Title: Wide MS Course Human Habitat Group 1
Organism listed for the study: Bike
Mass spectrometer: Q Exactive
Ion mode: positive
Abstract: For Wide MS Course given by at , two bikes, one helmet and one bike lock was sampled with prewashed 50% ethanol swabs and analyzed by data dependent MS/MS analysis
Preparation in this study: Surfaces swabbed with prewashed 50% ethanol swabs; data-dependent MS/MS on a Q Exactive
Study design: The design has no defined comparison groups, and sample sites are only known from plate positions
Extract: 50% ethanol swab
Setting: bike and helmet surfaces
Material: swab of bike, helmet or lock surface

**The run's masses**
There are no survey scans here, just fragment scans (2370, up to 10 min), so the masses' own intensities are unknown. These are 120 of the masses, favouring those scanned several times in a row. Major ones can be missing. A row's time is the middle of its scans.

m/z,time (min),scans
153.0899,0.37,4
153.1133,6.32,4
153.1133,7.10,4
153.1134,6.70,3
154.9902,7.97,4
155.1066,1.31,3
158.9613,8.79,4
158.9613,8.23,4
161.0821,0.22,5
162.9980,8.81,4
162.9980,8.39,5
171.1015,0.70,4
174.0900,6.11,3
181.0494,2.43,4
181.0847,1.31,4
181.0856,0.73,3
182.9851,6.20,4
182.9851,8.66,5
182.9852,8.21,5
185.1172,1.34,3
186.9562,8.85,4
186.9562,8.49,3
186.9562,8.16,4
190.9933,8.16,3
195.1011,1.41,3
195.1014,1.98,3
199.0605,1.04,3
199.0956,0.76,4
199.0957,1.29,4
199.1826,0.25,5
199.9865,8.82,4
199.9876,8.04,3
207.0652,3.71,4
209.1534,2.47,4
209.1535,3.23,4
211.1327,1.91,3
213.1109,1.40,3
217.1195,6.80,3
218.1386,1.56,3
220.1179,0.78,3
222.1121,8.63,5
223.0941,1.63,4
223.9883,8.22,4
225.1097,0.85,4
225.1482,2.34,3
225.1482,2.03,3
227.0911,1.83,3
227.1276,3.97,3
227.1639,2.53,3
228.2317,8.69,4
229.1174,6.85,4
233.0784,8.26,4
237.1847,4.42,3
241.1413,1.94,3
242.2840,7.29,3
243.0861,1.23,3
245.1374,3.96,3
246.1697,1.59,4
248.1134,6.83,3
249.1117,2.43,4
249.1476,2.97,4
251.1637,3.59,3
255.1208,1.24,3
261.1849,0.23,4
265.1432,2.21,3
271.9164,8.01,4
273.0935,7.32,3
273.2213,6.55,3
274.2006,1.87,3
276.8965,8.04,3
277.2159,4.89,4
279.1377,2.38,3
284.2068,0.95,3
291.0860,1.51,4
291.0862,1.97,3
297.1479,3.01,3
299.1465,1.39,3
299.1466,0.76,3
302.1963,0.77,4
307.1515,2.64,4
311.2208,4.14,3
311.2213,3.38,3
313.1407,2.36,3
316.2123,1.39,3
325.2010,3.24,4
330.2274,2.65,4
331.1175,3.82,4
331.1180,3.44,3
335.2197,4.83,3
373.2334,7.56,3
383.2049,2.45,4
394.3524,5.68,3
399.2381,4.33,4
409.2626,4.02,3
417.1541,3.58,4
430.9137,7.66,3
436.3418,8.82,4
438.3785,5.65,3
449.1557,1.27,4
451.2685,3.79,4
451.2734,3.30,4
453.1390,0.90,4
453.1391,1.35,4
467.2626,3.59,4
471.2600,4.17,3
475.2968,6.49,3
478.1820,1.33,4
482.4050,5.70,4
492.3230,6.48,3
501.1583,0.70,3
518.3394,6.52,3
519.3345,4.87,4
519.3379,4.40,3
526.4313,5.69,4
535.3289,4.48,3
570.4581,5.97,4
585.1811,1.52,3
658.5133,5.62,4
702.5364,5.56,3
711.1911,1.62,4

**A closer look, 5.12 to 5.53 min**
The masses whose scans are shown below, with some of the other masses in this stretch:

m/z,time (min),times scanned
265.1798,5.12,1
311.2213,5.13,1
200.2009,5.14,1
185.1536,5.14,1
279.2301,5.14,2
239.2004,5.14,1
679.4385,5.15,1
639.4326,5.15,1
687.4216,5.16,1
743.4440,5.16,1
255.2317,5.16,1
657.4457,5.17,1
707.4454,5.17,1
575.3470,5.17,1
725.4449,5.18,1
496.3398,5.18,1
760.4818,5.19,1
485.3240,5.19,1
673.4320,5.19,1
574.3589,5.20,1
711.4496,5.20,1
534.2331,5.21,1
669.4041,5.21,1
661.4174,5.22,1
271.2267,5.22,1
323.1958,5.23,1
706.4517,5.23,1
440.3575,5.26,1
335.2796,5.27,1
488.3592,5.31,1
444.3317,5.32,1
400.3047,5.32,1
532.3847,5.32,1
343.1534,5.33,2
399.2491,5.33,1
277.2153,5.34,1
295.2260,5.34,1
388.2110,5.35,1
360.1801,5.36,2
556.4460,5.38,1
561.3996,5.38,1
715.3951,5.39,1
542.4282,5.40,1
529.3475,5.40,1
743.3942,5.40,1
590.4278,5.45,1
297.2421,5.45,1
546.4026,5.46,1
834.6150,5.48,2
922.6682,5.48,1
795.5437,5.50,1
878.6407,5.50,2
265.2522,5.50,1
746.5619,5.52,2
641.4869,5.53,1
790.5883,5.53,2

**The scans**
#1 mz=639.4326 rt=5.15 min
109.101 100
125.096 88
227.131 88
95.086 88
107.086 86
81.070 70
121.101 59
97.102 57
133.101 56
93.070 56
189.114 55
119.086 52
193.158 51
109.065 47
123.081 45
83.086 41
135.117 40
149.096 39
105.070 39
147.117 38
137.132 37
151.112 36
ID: Candidate ion formulas, none certain: C33H59N4O8+, score 0.39; C31H64N2O9P+, score 0.14. By mass alone: 151.112 C10H15O+, 147.117 C11H15+, 137.132 C10H17+, 135.117 C10H15+, 119.086 C9H11+, 109.101 C8H13+, 109.065 C7H9O+, 107.086 C8H11+, 105.070 C8H9+, 97.102 C7H13+, 95.086 C7H11+, 93.070 C7H9+, 83.086 C6H11+, 81.070 C6H9+.

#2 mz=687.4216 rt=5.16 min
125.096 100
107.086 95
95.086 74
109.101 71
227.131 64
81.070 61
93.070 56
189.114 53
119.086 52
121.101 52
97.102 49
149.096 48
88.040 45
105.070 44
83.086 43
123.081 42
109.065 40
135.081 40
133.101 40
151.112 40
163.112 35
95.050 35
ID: Candidate ion formulas, none certain: C38H59N2O9+, score 0.12. By mass alone: 163.112 C11H15O+, 151.112 C10H15O+, 119.086 C9H11+, 109.101 C8H13+, 109.065 C7H9O+, 107.086 C8H11+, 105.070 C8H9+, 97.102 C7H13+, 95.086 C7H11+, 95.050 C6H7O+, 93.070 C7H9+, 88.040 C3H6NO2+, 83.086 C6H11+, 81.070 C6H9+.

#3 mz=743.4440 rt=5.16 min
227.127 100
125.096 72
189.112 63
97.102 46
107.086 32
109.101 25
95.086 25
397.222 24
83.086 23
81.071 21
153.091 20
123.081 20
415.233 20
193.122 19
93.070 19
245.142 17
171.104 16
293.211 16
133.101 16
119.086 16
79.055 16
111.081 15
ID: By mass alone: 119.086 C9H11+, 111.081 C7H11O+, 109.101 C8H13+, 107.086 C8H11+, 97.102 C7H13+, 95.086 C7H11+, 93.070 C7H9+, 83.086 C6H11+, 79.055 C6H7+.

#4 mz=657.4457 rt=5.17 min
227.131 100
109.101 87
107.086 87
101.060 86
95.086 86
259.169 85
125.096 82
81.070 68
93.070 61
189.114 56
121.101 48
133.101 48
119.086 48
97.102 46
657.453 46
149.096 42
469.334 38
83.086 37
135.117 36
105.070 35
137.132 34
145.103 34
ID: Candidate ion formulas, none certain: C38H61N2O7+, score 0.19. By mass alone: 137.132 C10H17+, 135.117 C10H15+, 119.086 C9H11+, 109.101 C8H13+, 107.086 C8H11+, 105.070 C8H9+, 101.060 C5H9O2+, 97.102 C7H13+, 95.086 C7H11+, 93.070 C7H9+, 83.086 C6H11+, 81.070 C6H9+.

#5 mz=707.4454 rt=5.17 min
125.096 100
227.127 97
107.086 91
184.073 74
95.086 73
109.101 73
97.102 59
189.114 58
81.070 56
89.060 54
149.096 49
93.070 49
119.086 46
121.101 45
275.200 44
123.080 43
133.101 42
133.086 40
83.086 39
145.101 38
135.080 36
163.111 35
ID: By mass alone: 145.101 C11H13+, 119.086 C9H11+, 109.101 C8H13+, 107.086 C8H11+, 97.102 C7H13+, 95.086 C7H11+, 93.070 C7H9+, 89.060 C4H9O2+, 83.086 C6H11+, 81.070 C6H9+. Possible markers: 89.060 (polyethylene glycol unit).

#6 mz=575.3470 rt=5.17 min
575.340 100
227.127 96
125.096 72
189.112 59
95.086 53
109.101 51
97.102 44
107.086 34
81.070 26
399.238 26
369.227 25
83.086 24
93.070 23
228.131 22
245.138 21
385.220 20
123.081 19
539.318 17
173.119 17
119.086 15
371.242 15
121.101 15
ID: By mass alone: 119.086 C9H11+, 109.101 C8H13+, 107.086 C8H11+, 97.102 C7H13+, 95.086 C7H11+, 93.070 C7H9+, 83.086 C6H11+, 81.070 C6H9+.

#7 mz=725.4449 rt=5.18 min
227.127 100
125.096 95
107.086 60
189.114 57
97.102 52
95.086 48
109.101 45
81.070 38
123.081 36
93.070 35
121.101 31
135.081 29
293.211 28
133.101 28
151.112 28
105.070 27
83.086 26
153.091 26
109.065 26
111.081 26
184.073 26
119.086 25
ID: Best ion formula, uncertain: C34H70KO13+. This ion alone may not settle the call.
Peaks:
- m/z 81.070 C6H9+
- m/z 83.086 C6H11+
- m/z 93.070 C7H9+
- m/z 95.086 C7H11+
- m/z 97.102 C7H13+
- m/z 105.070 C8H9+
- m/z 107.086 C8H11+
- m/z 109.065 C7H9O+
- m/z 109.101 C8H13+
- m/z 111.081 C7H11O+
- m/z 119.086 C9H11+
- m/z 151.112 C10H15O+
- m/z 227.127 C12H19O4+
- m/z 293.211 C18H29O3+

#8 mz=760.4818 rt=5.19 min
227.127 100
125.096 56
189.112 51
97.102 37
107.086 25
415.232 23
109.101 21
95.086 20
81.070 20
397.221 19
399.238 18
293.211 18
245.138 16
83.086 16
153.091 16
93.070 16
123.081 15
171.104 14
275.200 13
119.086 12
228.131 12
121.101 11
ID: C39H70NO13+; most likely C39H66O13 as [M+NH4]+. No structure assigned. This scan alone may not settle the call.
Peaks:
- m/z 81.070 C6H9+
- m/z 83.086 C6H11+
- m/z 93.070 C7H9+
- m/z 95.086 C7H11+
- m/z 97.102 C7H13+
- m/z 107.086 C8H11+
- m/z 109.101 C8H13+
- m/z 119.086 C9H11+
- m/z 171.104 C12H13N+•
- m/z 189.112 C9H17O4+
- m/z 227.127 C12H19O4+
- m/z 245.138 C12H21O5+
- m/z 275.200 C18H27O2+
- m/z 293.211 C18H29O3+
- m/z 397.221 C21H33O7+
- m/z 399.238 C21H35O7+
- m/z 415.232 C21H35O8+

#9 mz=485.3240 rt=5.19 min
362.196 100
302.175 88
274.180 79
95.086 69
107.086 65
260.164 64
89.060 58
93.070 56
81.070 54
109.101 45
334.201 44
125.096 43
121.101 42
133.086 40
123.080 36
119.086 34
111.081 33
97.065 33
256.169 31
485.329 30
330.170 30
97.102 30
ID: By mass alone: 119.086 C9H11+, 111.081 C7H11O+, 109.101 C8H13+, 107.086 C8H11+, 97.102 C7H13+, 97.065 C6H9O+, 95.086 C7H11+, 93.070 C7H9+, 89.060 C4H9O2+, 81.070 C6H9+. Possible markers: 89.060 (polyethylene glycol unit).

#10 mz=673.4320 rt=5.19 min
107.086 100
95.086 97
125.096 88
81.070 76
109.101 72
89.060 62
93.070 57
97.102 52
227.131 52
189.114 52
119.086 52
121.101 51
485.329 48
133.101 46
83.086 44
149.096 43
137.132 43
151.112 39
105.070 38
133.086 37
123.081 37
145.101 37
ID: By mass alone: 151.112 C10H15O+, 145.101 C11H13+, 137.132 C10H17+, 119.086 C9H11+, 109.101 C8H13+, 107.086 C8H11+, 105.070 C8H9+, 97.102 C7H13+, 95.086 C7H11+, 93.070 C7H9+, 89.060 C4H9O2+, 83.086 C6H11+, 81.070 C6H9+. Possible markers: 89.060 (polyethylene glycol unit).

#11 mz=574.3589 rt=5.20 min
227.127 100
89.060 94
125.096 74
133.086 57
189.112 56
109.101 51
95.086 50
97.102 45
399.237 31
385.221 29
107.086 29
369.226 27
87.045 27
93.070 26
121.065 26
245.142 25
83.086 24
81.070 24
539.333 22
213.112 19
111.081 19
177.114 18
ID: Candidate ion formulas, none certain: C29H52NO10+, score 0.52. If C29H52NO10+: assigned product ions: 399.237 C21H35O7+, 385.221 C20H33O7+, 369.226 C20H33O6+, 227.127 C12H19O4+, 213.112 C11H17O4+, 189.112 C9H17O4+, 121.065 C8H9O+, 111.081 C7H11O+, 109.101 C8H13+, 107.086 C8H11+, 97.102 C7H13+, 95.086 C7H11+, 93.070 C7H9+, 89.060 C4H9O2+, 87.045 C4H7O2+, 83.086 C6H11+, 81.070 C6H9+.

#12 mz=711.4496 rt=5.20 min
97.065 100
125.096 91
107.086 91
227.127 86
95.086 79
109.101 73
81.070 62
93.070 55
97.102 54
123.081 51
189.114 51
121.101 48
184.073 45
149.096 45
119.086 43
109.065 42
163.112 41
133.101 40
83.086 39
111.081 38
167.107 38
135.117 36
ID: By mass alone: 163.112 C11H15O+, 135.117 C10H15+, 119.086 C9H11+, 111.081 C7H11O+, 109.101 C8H13+, 109.065 C7H9O+, 107.086 C8H11+, 97.102 C7H13+, 97.065 C6H9O+, 95.086 C7H11+, 93.070 C7H9+, 83.086 C6H11+, 81.070 C6H9+.

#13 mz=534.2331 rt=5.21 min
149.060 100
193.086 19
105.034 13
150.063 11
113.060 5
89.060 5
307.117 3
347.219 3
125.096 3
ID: Best ion formula, uncertain: C27H36NO10+.
Structure candidates for C27H32O10 [M+NH4]+, most likely first:
- O=C(CCCC(=O)OCCOCCOC(=O)c1ccccc1)OCCOCCOC(=O)c1ccccc1 (in silico) 14%
- not listed 86%
Peaks:
- m/z 89.060 C4H9O2+
- m/z 105.034 C7H5O+
- m/z 113.060 C6H9O2+
- m/z 149.060 C9H9O2+
- m/z 193.086 C11H13O3+

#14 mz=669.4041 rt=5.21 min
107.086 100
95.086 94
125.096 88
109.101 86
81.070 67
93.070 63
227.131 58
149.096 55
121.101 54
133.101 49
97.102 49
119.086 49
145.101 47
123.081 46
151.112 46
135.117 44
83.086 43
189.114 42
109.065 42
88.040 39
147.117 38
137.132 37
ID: By mass alone: 151.112 C10H15O+, 147.117 C11H15+, 145.101 C11H13+, 137.132 C10H17+, 135.117 C10H15+, 119.086 C9H11+, 109.101 C8H13+, 109.065 C7H9O+, 107.086 C8H11+, 97.102 C7H13+, 95.086 C7H11+, 93.070 C7H9+, 88.040 C3H6NO2+, 83.086 C6H11+, 81.070 C6H9+.

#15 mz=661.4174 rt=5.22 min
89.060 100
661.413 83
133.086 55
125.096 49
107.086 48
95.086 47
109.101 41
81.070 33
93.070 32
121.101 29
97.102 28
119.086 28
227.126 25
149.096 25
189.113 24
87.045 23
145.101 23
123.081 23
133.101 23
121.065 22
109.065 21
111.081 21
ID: Candidate ion formulas, none certain: C34H61O12+, score 0.10. By mass alone: 145.101 C11H13+, 121.065 C8H9O+, 119.086 C9H11+, 111.081 C7H11O+, 109.101 C8H13+, 109.065 C7H9O+, 107.086 C8H11+, 97.102 C7H13+, 95.086 C7H11+, 93.070 C7H9+, 89.060 C4H9O2+, 81.070 C6H9+. Possible markers: 89.060 (polyethylene glycol unit).

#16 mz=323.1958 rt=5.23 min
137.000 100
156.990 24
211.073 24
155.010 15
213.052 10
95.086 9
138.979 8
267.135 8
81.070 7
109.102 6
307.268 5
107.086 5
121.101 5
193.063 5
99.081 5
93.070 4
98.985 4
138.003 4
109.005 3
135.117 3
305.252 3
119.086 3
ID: By mass alone: 109.102 C8H13+, 107.086 C8H11+, 95.086 C7H11+, 81.070 C6H9+.

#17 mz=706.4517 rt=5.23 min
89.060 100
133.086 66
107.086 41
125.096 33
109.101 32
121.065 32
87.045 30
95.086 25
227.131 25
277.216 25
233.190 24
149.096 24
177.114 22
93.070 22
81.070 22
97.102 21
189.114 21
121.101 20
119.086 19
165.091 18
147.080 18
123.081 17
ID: Candidate ion formulas, none certain: C39H64NO10+, score 0.64. If C39H64NO10+: fragments: 277.216 C18H29O2+, 233.190 C16H25O+, 165.091 C10H13O2+, 147.080 C10H11O+, 121.065 C8H9O+, 119.086 C9H11+, 109.101 C8H13+, 107.086 C8H11+, 97.102 C7H13+, 95.086 C7H11+, 93.070 C7H9+, 87.045 C4H7O2+, 81.070 C6H9+.

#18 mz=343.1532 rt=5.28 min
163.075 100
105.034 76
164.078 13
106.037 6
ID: Tentatively Di(propylene glycol) dibenzoate, CC(COCC(C)OC(=O)c1ccccc1)OC(=O)c1ccccc1 (C20H22O5, [M+H]+). Class: Benzene and substituted derivatives.
Structure candidates for C20H22O5 [M+H]+, most likely first:
- Di(propylene glycol) dibenzoate, CC(COCC(C)OC(=O)c1ccccc1)OC(=O)c1ccccc1 61%
- 2-(2-benzoyloxypropoxy)propyl benzoate, CC(COC(=O)c1ccccc1)OCC(C)OC(=O)c1ccccc1 11%
- 3-(3-benzoyloxypropoxy)propyl benzoate, O=C(OCCCOCCCOC(=O)c1ccccc1)c1ccccc1 10%
- 2-(1-benzoyloxypropan-2-yloxy)propyl benzoate, CC(COC(=O)c1ccccc1)OC(C)COC(=O)c1ccccc1 9%
- not listed 9%
Peaks:
- m/z 105.034 C7H5O+
- m/z 163.075 C10H11O2+

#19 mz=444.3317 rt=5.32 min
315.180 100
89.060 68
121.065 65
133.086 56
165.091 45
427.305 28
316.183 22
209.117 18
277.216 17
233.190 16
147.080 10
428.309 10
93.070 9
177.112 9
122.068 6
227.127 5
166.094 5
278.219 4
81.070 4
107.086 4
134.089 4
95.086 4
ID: [M+NH4]+ of C24H42O6, probably CC(C)(C)CC(C)(C)c1ccc(OCCOCCOCCOCCOCCO)cc1. Class: Benzene and substituted derivatives.
Structure candidates for C24H42O6 [M+NH4]+, most likely first:
- CC(C)(C)CC(C)(C)c1ccc(OCCOCCOCCOCCOCCO)cc1 75%
- not listed 25%
Peaks:
- m/z 81.070 C6H9+
- m/z 93.070 C7H9+
- m/z 95.086 C7H11+
- m/z 107.086 C8H11+
- m/z 121.065 C8H9O+
- m/z 147.080 C10H11O+
- m/z 165.091 C10H13O2+
- m/z 209.117 C12H17O3+
- m/z 227.127 C12H19O4+
- m/z 233.190 C16H25O+ from *CCOc1ccc(C(C)(C)CC(C)(C)C)cc1
- m/z 315.180 C16H27O6+ from *c1ccc(OCCOCCOCCOCCOCCO)cc1
- m/z 427.305 C24H43O6+ (NH3 lost)

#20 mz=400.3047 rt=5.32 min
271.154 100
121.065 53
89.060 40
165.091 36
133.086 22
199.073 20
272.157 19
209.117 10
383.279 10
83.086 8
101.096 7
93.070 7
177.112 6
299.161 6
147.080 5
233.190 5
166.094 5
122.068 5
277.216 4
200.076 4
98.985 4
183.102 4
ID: [M+NH4]+ of C22H38O5; a weak lead is Triton X-45(n=4), CC(C)(C)CC(C)(C)c1ccc(OCCOCCOCCOCCO)cc1 or something close to it.
Structure candidates for C22H38O5 [M+NH4]+, most likely first:
- Triton X-45(n=4), CC(C)(C)CC(C)(C)c1ccc(OCCOCCOCCOCCO)cc1 35%
- not listed 65%
Peaks:
- m/z 83.086 C6H11+
- m/z 93.070 C7H9+
- m/z 101.096 C6H13O+
- m/z 121.065 C8H9O+
- m/z 147.080 C10H11O+
- m/z 165.091 C10H13O2+
- m/z 209.117 C12H17O3+
- m/z 271.154 C14H23O5+
- m/z 383.279 C22H39O5+ (NH3 lost)

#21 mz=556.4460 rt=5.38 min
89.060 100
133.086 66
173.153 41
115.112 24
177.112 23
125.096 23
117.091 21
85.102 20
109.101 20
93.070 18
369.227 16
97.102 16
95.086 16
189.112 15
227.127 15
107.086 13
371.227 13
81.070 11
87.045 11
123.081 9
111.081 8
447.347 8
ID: By mass alone: 173.153 C10H21O2+, 117.091 C6H13O2+, 115.112 C7H15O+, 111.081 C7H11O+, 109.101 C8H13+, 107.086 C8H11+, 97.102 C7H13+, 95.086 C7H11+, 93.070 C7H9+, 89.060 C4H9O2+, 87.045 C4H7O2+, 85.102 C6H13+, 81.070 C6H9+. Possible markers: 89.060 (polyethylene glycol unit).

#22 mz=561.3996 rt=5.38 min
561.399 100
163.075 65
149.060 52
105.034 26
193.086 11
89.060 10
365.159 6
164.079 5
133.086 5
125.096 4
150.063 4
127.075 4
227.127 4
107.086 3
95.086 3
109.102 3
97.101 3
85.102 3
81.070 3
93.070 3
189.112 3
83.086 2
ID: Candidate ion formulas, none certain: C30H57O9+, score 0.72. Top candidate: [M+H]+ of C30H56O9. If C30H57O9+: fragments: 227.127 C12H19O4+, 193.086 C11H13O3+, 189.112 C9H17O4+, 163.075 C10H11O2+, 149.060 C9H9O2+, 127.075 C7H11O2+, 109.102 C8H13+, 107.086 C8H11+, 105.034 C7H5O+, 97.101 C7H13+, 95.086 C7H11+, 93.070 C7H9+, 89.060 C4H9O2+, 85.102 C6H13+, 81.070 C6H9+.

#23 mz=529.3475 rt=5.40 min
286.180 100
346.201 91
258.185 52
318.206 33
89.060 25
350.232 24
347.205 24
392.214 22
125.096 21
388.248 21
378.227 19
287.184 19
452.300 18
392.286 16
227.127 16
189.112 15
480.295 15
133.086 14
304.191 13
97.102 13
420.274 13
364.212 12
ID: By mass alone: 97.102 C7H13+, 89.060 C4H9O2+. Possible markers: 89.060 (polyethylene glycol unit).

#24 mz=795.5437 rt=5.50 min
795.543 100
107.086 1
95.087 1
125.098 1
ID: Best ion formula, uncertain: C39H80NaO14+. This ion alone may not settle the call.

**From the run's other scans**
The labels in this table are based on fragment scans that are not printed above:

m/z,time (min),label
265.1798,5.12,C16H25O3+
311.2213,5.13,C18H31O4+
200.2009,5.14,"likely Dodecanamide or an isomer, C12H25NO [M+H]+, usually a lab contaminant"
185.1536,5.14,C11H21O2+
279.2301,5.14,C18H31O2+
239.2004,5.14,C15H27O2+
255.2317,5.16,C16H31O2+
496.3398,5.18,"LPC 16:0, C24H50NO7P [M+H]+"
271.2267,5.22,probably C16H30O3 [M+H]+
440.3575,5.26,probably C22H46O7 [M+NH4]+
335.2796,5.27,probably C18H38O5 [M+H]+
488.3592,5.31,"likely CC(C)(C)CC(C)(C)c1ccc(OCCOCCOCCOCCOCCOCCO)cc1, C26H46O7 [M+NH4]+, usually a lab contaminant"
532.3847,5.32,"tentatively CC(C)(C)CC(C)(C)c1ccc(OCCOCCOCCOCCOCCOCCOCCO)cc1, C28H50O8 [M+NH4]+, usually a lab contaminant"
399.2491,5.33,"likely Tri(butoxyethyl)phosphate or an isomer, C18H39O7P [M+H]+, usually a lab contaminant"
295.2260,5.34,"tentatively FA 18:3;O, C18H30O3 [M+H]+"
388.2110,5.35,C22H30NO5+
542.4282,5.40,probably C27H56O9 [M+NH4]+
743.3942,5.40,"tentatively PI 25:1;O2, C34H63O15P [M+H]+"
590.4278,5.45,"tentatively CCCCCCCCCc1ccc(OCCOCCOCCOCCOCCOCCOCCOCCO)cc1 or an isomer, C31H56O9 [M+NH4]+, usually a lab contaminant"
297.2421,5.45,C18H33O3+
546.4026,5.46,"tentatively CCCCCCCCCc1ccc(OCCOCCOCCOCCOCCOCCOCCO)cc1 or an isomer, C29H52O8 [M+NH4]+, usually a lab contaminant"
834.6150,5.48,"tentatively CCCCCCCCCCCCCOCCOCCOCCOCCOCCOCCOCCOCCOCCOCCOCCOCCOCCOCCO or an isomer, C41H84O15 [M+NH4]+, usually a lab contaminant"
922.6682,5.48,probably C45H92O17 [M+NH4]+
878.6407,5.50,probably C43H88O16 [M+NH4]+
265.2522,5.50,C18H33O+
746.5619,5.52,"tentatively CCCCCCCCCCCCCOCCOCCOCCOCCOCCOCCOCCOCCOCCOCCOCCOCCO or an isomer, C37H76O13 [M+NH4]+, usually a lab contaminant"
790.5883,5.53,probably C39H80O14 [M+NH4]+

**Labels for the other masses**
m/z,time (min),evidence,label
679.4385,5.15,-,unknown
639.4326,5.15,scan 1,unknown
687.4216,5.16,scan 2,unknown
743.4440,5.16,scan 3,unknown
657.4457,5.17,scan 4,unknown
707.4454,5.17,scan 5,unknown
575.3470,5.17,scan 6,unknown
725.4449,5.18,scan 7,tentatively C34H70KO13+
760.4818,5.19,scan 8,probably C39H66O13 [M+NH4]+
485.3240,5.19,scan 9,unknown
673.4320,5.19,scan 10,unknown
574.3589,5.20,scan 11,unknown
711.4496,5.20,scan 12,unknown
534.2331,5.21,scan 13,tentatively C27H36NO10+
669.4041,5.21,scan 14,unknown
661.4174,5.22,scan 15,unknown
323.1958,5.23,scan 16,unknown
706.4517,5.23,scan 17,unknown
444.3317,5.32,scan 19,"likely CC(C)(C)CC(C)(C)c1ccc(OCCOCCOCCOCCOCCO)cc1, C24H42O6 [M+NH4]+, usually a lab contaminant"
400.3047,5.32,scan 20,"tentatively Triton X-45(n=4) or an isomer, C22H38O5 [M+NH4]+, usually a lab contaminant"
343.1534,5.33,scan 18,"tentatively Di(propylene glycol) dibenzoate, C20H22O5 [M+H]+, usually a lab contaminant"
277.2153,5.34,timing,probably [M+H-H2O]+ of the molecule that gives 295.2260 (tentatively FA 18:3;O)
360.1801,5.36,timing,"probably [M+NH4]+ of the molecule that gives 343.1534 (tentatively Di(propylene glycol) dibenzoate), usually a lab contaminant"
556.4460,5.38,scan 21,unknown
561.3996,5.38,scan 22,unknown
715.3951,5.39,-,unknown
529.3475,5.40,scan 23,unknown
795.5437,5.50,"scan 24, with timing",probably [M+Na]+ of the molecule that gives 790.5883 (C39H80O14)
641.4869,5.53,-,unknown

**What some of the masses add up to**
- At 5.33 min, 2 masses probably come from one molecule, tentatively Di(propylene glycol) dibenzoate (C20H22O5), usually a lab contaminant: 343.1534 [M+H]+ and 360.1801 [M+NH4]+.
- At 5.34 min, 2 masses probably come from one molecule, tentatively FA 18:3;O (C18H30O3): 295.2260 [M+H]+ and 277.2153 [M+H-H2O]+.
- At 5.53 min, 2 masses probably come from one molecule, C39H80O14: 790.5883 [M+NH4]+ and 795.5437 [M+Na]+.